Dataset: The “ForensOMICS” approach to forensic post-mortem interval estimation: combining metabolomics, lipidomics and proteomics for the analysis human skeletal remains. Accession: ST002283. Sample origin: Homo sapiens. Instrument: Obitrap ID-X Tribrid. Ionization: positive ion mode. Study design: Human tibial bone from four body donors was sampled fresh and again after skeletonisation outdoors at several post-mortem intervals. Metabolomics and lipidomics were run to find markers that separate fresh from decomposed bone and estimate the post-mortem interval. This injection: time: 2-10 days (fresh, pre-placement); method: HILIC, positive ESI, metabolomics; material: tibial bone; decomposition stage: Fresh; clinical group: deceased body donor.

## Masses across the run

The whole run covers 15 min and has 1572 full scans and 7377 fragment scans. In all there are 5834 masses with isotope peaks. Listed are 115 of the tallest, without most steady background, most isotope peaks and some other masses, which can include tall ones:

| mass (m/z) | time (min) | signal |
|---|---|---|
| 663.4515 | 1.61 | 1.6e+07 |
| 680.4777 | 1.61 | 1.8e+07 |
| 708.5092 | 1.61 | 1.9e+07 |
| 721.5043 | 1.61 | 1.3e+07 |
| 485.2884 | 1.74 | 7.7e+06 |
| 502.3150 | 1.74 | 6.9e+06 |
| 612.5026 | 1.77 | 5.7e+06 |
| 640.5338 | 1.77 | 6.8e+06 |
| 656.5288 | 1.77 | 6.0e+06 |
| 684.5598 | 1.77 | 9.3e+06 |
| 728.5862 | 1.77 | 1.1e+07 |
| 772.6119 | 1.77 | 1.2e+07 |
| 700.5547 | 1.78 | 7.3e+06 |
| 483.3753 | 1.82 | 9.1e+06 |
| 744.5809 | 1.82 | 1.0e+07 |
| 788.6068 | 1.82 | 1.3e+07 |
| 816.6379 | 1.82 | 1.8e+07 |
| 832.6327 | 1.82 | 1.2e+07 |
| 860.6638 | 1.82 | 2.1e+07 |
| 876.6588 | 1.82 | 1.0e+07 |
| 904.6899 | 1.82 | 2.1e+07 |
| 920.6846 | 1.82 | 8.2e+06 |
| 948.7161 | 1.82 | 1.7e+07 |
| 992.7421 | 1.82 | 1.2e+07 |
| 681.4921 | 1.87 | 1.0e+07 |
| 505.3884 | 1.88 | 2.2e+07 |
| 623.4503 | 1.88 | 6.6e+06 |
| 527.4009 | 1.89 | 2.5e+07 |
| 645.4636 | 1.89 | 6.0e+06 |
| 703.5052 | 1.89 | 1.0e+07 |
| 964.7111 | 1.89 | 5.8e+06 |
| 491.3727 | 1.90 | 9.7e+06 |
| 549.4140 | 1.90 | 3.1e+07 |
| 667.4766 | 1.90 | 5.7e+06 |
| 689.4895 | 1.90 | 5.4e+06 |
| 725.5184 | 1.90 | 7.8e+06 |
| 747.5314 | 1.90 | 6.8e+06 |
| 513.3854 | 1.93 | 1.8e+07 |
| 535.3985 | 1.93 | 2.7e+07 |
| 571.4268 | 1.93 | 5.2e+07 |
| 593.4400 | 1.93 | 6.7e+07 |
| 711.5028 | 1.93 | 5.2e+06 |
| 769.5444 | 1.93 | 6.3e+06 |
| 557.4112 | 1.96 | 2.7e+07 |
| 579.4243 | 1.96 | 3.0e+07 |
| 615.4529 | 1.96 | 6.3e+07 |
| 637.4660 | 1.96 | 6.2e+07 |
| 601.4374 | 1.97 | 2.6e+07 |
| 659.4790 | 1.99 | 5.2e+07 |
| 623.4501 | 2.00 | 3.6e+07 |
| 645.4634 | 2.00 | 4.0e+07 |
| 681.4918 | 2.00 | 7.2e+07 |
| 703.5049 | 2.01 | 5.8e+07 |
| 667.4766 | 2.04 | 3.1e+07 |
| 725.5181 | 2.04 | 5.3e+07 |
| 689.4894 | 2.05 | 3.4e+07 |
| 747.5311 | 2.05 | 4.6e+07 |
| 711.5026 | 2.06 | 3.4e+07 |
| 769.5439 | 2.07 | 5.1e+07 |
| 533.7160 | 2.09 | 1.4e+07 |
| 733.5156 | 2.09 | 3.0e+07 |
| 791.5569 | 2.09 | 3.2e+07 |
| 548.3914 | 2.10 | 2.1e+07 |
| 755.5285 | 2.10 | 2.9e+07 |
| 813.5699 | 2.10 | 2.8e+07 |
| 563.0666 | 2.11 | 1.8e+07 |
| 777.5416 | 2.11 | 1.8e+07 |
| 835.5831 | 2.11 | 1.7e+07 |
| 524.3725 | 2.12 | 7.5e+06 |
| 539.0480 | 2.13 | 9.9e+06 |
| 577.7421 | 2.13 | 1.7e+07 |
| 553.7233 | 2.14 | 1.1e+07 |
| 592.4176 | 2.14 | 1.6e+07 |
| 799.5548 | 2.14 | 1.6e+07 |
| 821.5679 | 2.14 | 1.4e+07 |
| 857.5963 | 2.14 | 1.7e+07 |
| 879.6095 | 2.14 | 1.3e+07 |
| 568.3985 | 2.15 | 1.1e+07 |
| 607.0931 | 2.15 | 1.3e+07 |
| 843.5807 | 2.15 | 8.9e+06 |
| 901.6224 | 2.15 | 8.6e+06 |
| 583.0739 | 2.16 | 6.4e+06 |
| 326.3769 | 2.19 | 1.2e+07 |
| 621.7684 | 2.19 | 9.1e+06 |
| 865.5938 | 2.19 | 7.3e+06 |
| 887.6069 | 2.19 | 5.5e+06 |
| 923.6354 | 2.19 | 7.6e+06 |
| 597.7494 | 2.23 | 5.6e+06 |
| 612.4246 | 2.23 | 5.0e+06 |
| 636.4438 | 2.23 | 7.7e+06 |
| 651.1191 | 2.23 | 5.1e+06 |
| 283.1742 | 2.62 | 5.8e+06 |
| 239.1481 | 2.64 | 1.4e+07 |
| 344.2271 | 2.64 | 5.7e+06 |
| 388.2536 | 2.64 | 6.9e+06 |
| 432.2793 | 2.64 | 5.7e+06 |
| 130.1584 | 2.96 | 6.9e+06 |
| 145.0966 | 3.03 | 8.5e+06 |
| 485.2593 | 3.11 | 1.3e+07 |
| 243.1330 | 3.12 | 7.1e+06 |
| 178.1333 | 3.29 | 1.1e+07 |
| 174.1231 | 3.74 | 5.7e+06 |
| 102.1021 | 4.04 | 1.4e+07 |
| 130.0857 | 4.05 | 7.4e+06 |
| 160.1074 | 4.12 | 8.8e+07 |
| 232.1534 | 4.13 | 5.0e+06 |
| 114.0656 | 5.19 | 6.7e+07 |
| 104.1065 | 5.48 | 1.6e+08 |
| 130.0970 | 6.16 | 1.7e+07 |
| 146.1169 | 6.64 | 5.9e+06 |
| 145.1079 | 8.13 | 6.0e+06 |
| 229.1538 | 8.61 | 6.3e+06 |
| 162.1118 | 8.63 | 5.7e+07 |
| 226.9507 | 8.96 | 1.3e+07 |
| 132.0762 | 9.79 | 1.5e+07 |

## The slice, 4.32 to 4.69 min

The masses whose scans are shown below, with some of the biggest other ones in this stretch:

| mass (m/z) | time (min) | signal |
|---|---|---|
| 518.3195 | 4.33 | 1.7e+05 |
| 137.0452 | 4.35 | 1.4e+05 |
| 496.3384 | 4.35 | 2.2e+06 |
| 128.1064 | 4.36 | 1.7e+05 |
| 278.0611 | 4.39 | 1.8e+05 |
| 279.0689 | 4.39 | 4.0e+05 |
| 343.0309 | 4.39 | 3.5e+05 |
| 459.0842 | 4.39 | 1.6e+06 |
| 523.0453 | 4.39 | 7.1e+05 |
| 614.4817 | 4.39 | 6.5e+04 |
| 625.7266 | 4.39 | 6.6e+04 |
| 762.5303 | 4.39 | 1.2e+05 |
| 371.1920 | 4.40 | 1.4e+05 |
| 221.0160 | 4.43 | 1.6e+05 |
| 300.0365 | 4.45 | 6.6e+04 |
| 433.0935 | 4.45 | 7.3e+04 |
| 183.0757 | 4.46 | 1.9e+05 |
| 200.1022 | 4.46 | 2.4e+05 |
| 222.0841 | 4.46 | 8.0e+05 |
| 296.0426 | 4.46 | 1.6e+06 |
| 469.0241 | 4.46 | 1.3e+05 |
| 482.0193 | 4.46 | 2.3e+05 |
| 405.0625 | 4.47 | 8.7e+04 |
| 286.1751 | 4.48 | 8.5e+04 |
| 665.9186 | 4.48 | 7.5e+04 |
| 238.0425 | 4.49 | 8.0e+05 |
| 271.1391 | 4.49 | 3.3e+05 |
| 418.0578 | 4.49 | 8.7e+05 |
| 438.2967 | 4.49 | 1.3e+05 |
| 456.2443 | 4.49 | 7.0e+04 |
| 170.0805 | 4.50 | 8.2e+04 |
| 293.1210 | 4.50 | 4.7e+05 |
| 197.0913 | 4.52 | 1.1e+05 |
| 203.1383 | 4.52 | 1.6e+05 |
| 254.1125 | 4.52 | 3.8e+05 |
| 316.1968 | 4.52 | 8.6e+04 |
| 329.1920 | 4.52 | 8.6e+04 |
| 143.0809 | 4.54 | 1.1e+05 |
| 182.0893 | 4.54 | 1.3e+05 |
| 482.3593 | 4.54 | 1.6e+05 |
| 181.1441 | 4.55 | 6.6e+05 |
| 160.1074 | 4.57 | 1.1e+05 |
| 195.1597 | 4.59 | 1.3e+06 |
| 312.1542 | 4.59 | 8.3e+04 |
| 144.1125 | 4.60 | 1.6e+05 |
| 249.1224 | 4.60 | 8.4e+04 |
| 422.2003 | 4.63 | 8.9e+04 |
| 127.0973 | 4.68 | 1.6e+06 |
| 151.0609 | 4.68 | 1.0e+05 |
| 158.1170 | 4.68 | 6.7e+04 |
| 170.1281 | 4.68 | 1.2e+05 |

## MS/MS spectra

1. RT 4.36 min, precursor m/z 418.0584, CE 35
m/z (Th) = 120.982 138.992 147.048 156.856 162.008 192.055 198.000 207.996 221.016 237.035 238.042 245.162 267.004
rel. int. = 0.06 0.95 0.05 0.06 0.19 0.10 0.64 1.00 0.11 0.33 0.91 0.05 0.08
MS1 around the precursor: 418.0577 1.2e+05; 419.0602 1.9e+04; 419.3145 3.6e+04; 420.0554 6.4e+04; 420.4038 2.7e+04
Likely metal adduct ion. Estimated probability 0.74.

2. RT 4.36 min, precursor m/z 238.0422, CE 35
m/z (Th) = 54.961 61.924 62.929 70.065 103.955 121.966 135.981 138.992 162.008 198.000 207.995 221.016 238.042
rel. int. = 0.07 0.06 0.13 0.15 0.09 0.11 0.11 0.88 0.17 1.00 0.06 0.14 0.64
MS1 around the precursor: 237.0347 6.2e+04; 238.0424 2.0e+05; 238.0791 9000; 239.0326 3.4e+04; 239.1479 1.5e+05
Neutral losses: NH3 to 221.016.

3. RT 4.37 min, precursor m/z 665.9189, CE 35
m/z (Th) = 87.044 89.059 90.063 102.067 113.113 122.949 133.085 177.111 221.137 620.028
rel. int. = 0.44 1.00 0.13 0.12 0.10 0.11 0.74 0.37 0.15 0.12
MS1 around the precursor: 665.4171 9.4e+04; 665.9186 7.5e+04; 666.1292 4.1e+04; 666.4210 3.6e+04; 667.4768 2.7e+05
No confident match or formula. The spectrum may be mixed.

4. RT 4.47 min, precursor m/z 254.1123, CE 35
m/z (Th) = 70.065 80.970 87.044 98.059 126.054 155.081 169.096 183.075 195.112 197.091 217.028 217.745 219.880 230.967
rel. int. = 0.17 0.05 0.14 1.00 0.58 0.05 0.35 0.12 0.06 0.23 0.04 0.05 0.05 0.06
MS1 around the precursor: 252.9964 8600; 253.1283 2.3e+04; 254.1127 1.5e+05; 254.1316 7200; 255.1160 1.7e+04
Composition C11H16N3O4+; not identified further. Estimated probability 0.99. Likely class: Carboxylic acids and derivatives.
Peak assignments: m/z 197.091 C9H13N2O3+; m/z 195.112 C10H15N2O2+; m/z 183.075 C8H11N2O3+; m/z 169.096 C8H13N2O2+; m/z 155.081 C7H11N2O2+; m/z 126.054 C6H8NO2+; m/z 98.059 C5H8NO+; m/z 87.044 C4H7O2+; m/z 70.065 C4H8N+

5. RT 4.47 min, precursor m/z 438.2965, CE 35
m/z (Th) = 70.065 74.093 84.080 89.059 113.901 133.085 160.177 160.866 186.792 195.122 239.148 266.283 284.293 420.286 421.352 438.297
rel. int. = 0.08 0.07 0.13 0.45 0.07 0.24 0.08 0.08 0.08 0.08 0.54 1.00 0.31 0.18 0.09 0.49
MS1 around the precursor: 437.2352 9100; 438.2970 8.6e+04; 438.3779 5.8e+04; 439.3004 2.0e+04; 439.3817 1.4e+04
Lipid LPE O-16:1 (C21H44NO6P, [M+H]+); chains and positions are not fixed. Estimated probability 0.92.
Peak assignments: m/z 438.297 precursor; m/z 420.286 C21H43NO5P+; m/z 284.293 C18H38NO+; m/z 266.283 C18H36N+; m/z 84.080 C5H10N+; m/z 70.065 C4H8N+

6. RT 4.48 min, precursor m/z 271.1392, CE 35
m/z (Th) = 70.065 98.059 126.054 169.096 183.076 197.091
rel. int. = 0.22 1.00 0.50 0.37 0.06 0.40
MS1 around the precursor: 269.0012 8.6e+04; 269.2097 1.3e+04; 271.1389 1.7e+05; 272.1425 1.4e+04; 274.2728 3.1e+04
C11H19N4O4+; most likely C11H18N4O4 as [M+H]+. No structure assigned. Estimated probability 0.99. Likely class: Carboxylic acids and derivatives.
Peak assignments: m/z 197.091 C9H13N2O3+; m/z 183.076 C8H11N2O3+; m/z 169.096 C8H13N2O2+; m/z 126.054 C6H8NO2+; m/z 98.059 C5H8NO+; m/z 70.065 C4H8N+
Ranked candidates for C11H18N4O4 [M+H]+: CC(NC(=O)C1CCCN1C=O)C(=O)NCC(N)=O (in silico) (0.15); none of these (0.85)

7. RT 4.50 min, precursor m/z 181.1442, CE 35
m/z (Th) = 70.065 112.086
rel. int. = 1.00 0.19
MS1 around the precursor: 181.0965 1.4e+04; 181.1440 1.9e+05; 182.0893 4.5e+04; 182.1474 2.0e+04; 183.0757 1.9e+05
Composition C9H17N4+; not identified further. Estimated probability 0.98.
Peak assignments: m/z 112.086 C5H10N3+; m/z 70.065 C4H8N+

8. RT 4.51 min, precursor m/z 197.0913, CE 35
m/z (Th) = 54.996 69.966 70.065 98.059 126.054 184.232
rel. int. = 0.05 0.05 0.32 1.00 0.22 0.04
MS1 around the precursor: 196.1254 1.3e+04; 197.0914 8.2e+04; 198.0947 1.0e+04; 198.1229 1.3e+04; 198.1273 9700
Composition C9H13N2O3+; not identified further. Estimated probability 0.99.
Peak assignments: m/z 126.054 C6H8NO2+; m/z 98.059 C5H8NO+; m/z 70.065 C4H8N+
Ranked candidates for C9H14N2O4 [M+H-H2O]+: 2-[[2-(2-oxopyrrolidin-1-yl)acetyl]amino]propanoic acid, CC(NC(=O)CN1CCCC1=O)C(=O)O (0.23); none of these (0.77)

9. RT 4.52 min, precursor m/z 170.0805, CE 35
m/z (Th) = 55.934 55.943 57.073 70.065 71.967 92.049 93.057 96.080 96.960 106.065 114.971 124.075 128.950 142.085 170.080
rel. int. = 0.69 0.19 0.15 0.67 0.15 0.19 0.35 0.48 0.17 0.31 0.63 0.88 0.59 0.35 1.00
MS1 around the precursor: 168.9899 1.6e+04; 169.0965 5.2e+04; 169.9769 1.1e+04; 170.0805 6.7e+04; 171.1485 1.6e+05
Composition C8H12NO3+; not identified further. Estimated probability 0.97.
Peak assignments: m/z 170.080 precursor; m/z 142.085 C7H12NO2+; m/z 124.075 C7H10NO+; m/z 106.065 C7H8N+; m/z 96.080 C6H10N+; m/z 93.057 C6H7N+•; m/z 92.049 C6H6N+; m/z 70.065 C4H8N+

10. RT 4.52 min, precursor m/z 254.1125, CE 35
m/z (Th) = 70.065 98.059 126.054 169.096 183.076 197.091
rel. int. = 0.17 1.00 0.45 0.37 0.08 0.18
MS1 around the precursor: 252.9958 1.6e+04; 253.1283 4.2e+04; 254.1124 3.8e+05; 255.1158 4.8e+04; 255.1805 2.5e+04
Composition C11H16N3O4+; not identified further. Estimated probability 0.99.
Peak assignments: m/z 197.091 C9H13N2O3+; m/z 183.076 C8H11N2O3+; m/z 169.096 C8H13N2O2+; m/z 126.054 C6H8NO2+; m/z 98.059 C5H8NO+; m/z 70.065 C4H8N+

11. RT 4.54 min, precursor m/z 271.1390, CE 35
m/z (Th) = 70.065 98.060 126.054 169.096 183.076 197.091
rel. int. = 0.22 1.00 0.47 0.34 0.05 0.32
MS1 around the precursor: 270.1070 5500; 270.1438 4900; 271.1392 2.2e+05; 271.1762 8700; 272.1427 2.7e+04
C11H19N4O4+; most likely C11H18N4O4 as [M+H]+. No structure assigned. Estimated probability 0.99. Likely class: Carboxylic acids and derivatives.
Peak assignments: m/z 197.091 C9H13N2O3+; m/z 183.076 C8H11N2O3+; m/z 169.096 C8H13N2O2+; m/z 126.054 C6H8NO2+; m/z 98.060 C5H8NO+; m/z 70.065 C4H8N+
Ranked candidates for C11H18N4O4 [M+H]+: CC(NC(=O)C1CCCN1C=O)C(=O)NCC(N)=O (in silico) (0.15); none of these (0.85)

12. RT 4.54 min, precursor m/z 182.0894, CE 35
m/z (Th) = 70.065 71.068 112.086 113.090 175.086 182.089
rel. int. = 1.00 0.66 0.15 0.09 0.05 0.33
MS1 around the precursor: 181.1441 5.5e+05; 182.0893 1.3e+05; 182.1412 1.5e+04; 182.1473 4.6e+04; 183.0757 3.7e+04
C6H13N3NaO2+; most likely C6H13N3O2 as [M+Na]+. No structure assigned. This ion alone may not settle the call. Estimated probability 0.90.
Peak assignments: m/z 182.089 precursor; m/z 112.086 C5H10N3+; m/z 70.065 C4H8N+

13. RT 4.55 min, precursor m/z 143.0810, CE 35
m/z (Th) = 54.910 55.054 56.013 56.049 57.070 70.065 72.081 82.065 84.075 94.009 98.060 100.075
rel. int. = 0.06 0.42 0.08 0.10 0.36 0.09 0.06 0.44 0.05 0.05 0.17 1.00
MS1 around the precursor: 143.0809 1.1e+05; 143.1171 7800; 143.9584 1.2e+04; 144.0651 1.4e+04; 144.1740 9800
Composition C6H11N2O2+; not identified further. Estimated probability 1.00.
Peak assignments: m/z 100.075 C5H10NO+; m/z 98.060 C5H8NO+; m/z 82.065 C5H8N+; m/z 72.081 C4H10N+; m/z 70.065 C4H8N+; m/z 57.070 C4H9+; m/z 56.049 C3H6N+; m/z 56.013 C2H2NO+; m/z 55.054 C4H7+

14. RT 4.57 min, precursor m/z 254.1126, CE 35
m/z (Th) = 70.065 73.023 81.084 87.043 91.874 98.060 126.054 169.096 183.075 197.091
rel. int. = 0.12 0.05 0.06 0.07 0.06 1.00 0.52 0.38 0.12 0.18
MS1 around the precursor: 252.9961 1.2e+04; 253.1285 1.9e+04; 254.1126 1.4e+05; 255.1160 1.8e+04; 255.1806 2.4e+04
Composition C11H16N3O4+; not identified further. Estimated probability 0.99. Likely class: Carboxylic acids and derivatives.
Peak assignments: m/z 197.091 C9H13N2O3+; m/z 183.075 C8H11N2O3+; m/z 169.096 C8H13N2O2+; m/z 126.054 C6H8NO2+; m/z 98.060 C5H8NO+; m/z 87.043 C4H7O2+; m/z 70.065 C4H8N+

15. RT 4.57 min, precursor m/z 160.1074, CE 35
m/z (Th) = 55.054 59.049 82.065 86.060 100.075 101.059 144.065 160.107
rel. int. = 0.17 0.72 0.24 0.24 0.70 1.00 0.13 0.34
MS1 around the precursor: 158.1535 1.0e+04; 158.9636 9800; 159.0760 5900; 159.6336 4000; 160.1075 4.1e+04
C6H14N3O2+; most likely C6H13N3O2 as [M+H]+. No structure assigned. Estimated probability 0.97.
Peak assignments: m/z 160.107 precursor; m/z 101.059 C5H9O2+; m/z 100.075 C5H10NO+; m/z 86.060 C4H8NO+; m/z 82.065 C5H8N+; m/z 59.049 C3H7O+; m/z 55.054 C4H7+
Ranked candidates for C6H13N3O2 [M+H]+: delta-guanidinovaleric acid, N=C(N)NCCCCC(=O)O (0.34); none of these (0.66)

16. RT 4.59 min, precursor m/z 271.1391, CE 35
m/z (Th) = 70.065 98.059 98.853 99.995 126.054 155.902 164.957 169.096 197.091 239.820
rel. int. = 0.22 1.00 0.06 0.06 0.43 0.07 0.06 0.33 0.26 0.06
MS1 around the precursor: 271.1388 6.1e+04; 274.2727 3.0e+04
C11H19N4O4+; most likely C11H18N4O4 as [M+H]+. No structure assigned. Estimated probability 0.98. Likely class: Carboxylic acids and derivatives.
Peak assignments: m/z 197.091 C9H13N2O3+; m/z 169.096 C8H13N2O2+; m/z 126.054 C6H8NO2+; m/z 98.059 C5H8NO+; m/z 70.065 C4H8N+
Ranked candidates for C11H18N4O4 [M+H]+: CC(NC(=O)C1CCCN1C=O)C(=O)NCC(N)=O (in silico) (0.15); none of these (0.85)

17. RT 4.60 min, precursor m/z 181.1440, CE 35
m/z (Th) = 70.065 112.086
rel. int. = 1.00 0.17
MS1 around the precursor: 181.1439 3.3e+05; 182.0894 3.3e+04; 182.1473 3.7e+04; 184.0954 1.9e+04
Composition C9H17N4+; not identified further. Estimated probability 0.99.
Peak assignments: m/z 112.086 C5H10N3+; m/z 70.065 C4H8N+

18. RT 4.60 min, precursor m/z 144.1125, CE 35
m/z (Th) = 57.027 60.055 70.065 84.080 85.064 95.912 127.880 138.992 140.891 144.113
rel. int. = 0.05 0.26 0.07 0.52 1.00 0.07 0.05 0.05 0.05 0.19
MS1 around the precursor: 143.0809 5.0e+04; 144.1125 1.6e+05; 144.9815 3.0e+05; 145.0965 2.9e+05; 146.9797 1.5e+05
C6H14N3O+; most likely C6H13N3O as [M+H]+. No structure assigned. Estimated probability 0.98.
Peak assignments: m/z 144.113 precursor; m/z 85.064 C5H9O+; m/z 84.080 C5H10N+; m/z 70.065 C4H8N+
Ranked candidates for C6H13N3O [M+H]+: 2-(4-oxopentyl)guanidine, CC(=O)CCCN=C(N)N (0.28); none of these (0.72)

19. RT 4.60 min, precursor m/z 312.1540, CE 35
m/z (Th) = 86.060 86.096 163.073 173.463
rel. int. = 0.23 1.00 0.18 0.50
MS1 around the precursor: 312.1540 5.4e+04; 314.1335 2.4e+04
Ion formula probably C14H22N3O5+. Estimated probability 0.76.
Peak assignments: m/z 163.073 C8H9N3O+•; m/z 86.096 C5H12N+; m/z 86.060 C4H8NO+

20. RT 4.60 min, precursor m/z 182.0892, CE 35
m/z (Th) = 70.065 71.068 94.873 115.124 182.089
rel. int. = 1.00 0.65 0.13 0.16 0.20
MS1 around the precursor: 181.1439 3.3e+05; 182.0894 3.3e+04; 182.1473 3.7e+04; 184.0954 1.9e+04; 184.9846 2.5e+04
C6H13N3NaO2+; most likely C6H13N3O2 as [M+Na]+. No structure assigned. This ion alone may not settle the call. Estimated probability 0.90.
Peak assignments: m/z 182.089 precursor; m/z 70.065 C4H8N+

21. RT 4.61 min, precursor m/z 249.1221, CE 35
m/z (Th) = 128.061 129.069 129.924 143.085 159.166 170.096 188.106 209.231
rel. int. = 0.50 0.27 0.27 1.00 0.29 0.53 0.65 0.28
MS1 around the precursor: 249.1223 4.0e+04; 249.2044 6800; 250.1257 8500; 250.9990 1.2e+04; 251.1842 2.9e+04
C13H17N2O3+; most likely C13H16N2O3 as [M+H]+. No structure assigned. A better scan would help confirm this. Estimated probability 0.71.
Peak assignments: m/z 188.106 C12H14NO+; m/z 170.096 C12H12N+; m/z 143.085 C11H11+; m/z 129.069 C10H9+; m/z 128.061 C10H8+•

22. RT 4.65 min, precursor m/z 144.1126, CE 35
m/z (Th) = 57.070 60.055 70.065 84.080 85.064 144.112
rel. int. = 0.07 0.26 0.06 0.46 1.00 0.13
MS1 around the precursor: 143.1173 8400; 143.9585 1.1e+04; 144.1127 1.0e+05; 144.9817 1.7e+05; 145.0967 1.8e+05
C6H14N3O+; most likely C6H13N3O as [M+H]+. No structure assigned. Estimated probability 0.99.
Peak assignments: m/z 144.112 precursor; m/z 85.064 C5H9O+; m/z 84.080 C5H10N+; m/z 70.065 C4H8N+; m/z 57.070 C4H9+
Ranked candidates for C6H13N3O [M+H]+: 2-(4-oxopentyl)guanidine, CC(=O)CCCN=C(N)N (0.28); none of these (0.72)

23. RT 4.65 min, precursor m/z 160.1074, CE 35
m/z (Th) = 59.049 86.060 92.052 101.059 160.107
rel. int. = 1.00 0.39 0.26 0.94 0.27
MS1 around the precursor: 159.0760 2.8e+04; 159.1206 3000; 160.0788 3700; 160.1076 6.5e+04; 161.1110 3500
C6H14N3O2+; most likely C6H13N3O2 as [M+H]+. No structure assigned. Estimated probability 0.98. Likely class: Carboxylic acids and derivatives.
Peak assignments: m/z 160.107 precursor; m/z 101.059 C5H9O2+; m/z 86.060 C4H8NO+; m/z 59.049 C3H7O+
Ranked candidates for C6H13N3O2 [M+H]+: Guanidinobutyric acid methyl ester, COC(=O)CCCNC(=N)N (0.49); none of these (0.51)

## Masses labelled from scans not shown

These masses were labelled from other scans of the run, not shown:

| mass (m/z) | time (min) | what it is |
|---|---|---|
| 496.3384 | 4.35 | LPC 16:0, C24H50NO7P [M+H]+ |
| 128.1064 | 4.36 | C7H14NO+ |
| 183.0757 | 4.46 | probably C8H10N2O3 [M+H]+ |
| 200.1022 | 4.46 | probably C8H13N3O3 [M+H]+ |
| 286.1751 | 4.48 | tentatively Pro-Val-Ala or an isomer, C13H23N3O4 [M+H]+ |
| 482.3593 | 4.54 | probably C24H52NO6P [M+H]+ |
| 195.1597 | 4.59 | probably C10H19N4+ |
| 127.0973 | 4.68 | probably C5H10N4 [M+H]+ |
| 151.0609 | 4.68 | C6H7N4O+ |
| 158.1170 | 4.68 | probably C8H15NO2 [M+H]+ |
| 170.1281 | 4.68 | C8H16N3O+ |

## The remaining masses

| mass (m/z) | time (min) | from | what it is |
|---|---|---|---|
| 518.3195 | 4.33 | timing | probably [M+Na]+ of the molecule that gives 496.3384 (LPC 16:0) |
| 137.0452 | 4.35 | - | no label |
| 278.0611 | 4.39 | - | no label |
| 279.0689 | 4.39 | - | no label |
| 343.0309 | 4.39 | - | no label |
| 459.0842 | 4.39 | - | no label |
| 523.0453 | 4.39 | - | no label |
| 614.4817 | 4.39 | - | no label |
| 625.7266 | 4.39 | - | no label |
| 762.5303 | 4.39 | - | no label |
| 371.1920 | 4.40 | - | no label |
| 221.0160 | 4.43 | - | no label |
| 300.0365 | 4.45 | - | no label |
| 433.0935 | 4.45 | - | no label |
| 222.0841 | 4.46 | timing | probably [M+Na]+ of the molecule that gives 200.1022 (C8H13N3O3) |
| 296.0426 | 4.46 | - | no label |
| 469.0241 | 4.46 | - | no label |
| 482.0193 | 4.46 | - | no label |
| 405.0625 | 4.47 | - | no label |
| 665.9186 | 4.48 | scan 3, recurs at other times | no label (perhaps background, or a peak's tail) |
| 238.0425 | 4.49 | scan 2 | no label |
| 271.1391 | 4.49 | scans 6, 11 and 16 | probably C11H18N4O4 [M+H]+ |
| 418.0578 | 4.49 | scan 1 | probably a metal adduct ion |
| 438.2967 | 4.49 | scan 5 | LPE O-16:1, C21H44NO6P [M+H]+ |
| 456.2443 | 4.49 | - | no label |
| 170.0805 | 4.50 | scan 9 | C8H12NO3+ |
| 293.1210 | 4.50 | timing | probably [M+Na]+ of the molecule that gives 271.1391 (C11H18N4O4) |
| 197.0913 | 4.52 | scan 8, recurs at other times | C9H13N2O3+ (perhaps background, or a peak's tail) |
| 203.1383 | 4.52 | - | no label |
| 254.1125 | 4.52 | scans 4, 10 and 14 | C11H16N3O4+ |
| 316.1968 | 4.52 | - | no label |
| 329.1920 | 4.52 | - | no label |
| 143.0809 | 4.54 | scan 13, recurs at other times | C6H11N2O2+ (perhaps background, or a peak's tail) |
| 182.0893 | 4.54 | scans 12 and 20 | probably C6H13N3O2 [M+Na]+ |
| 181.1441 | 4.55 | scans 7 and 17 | C9H17N4+ |
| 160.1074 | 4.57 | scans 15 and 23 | probably C6H13N3O2 [M+H]+ |
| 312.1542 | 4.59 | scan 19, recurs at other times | tentatively C14H22N3O5+ (perhaps background, or a peak's tail) |
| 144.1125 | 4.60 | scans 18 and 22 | probably C6H13N3O [M+H]+ |
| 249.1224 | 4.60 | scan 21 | probably C13H16N2O3 [M+H]+ |
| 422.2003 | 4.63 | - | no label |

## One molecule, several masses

- At 4.35 min, 2 masses probably come from one molecule, LPC 16:0 (C24H50NO7P): 496.3384 [M+H]+ and 518.3195 [M+Na]+.
- At 4.46 min, 2 masses probably come from one molecule, C8H13N3O3: 200.1022 [M+H]+ and 222.0841 [M+Na]+.
- At 4.49 min, 2 masses probably come from one molecule, C11H18N4O4: 271.1391 [M+H]+ and 293.1210 [M+Na]+.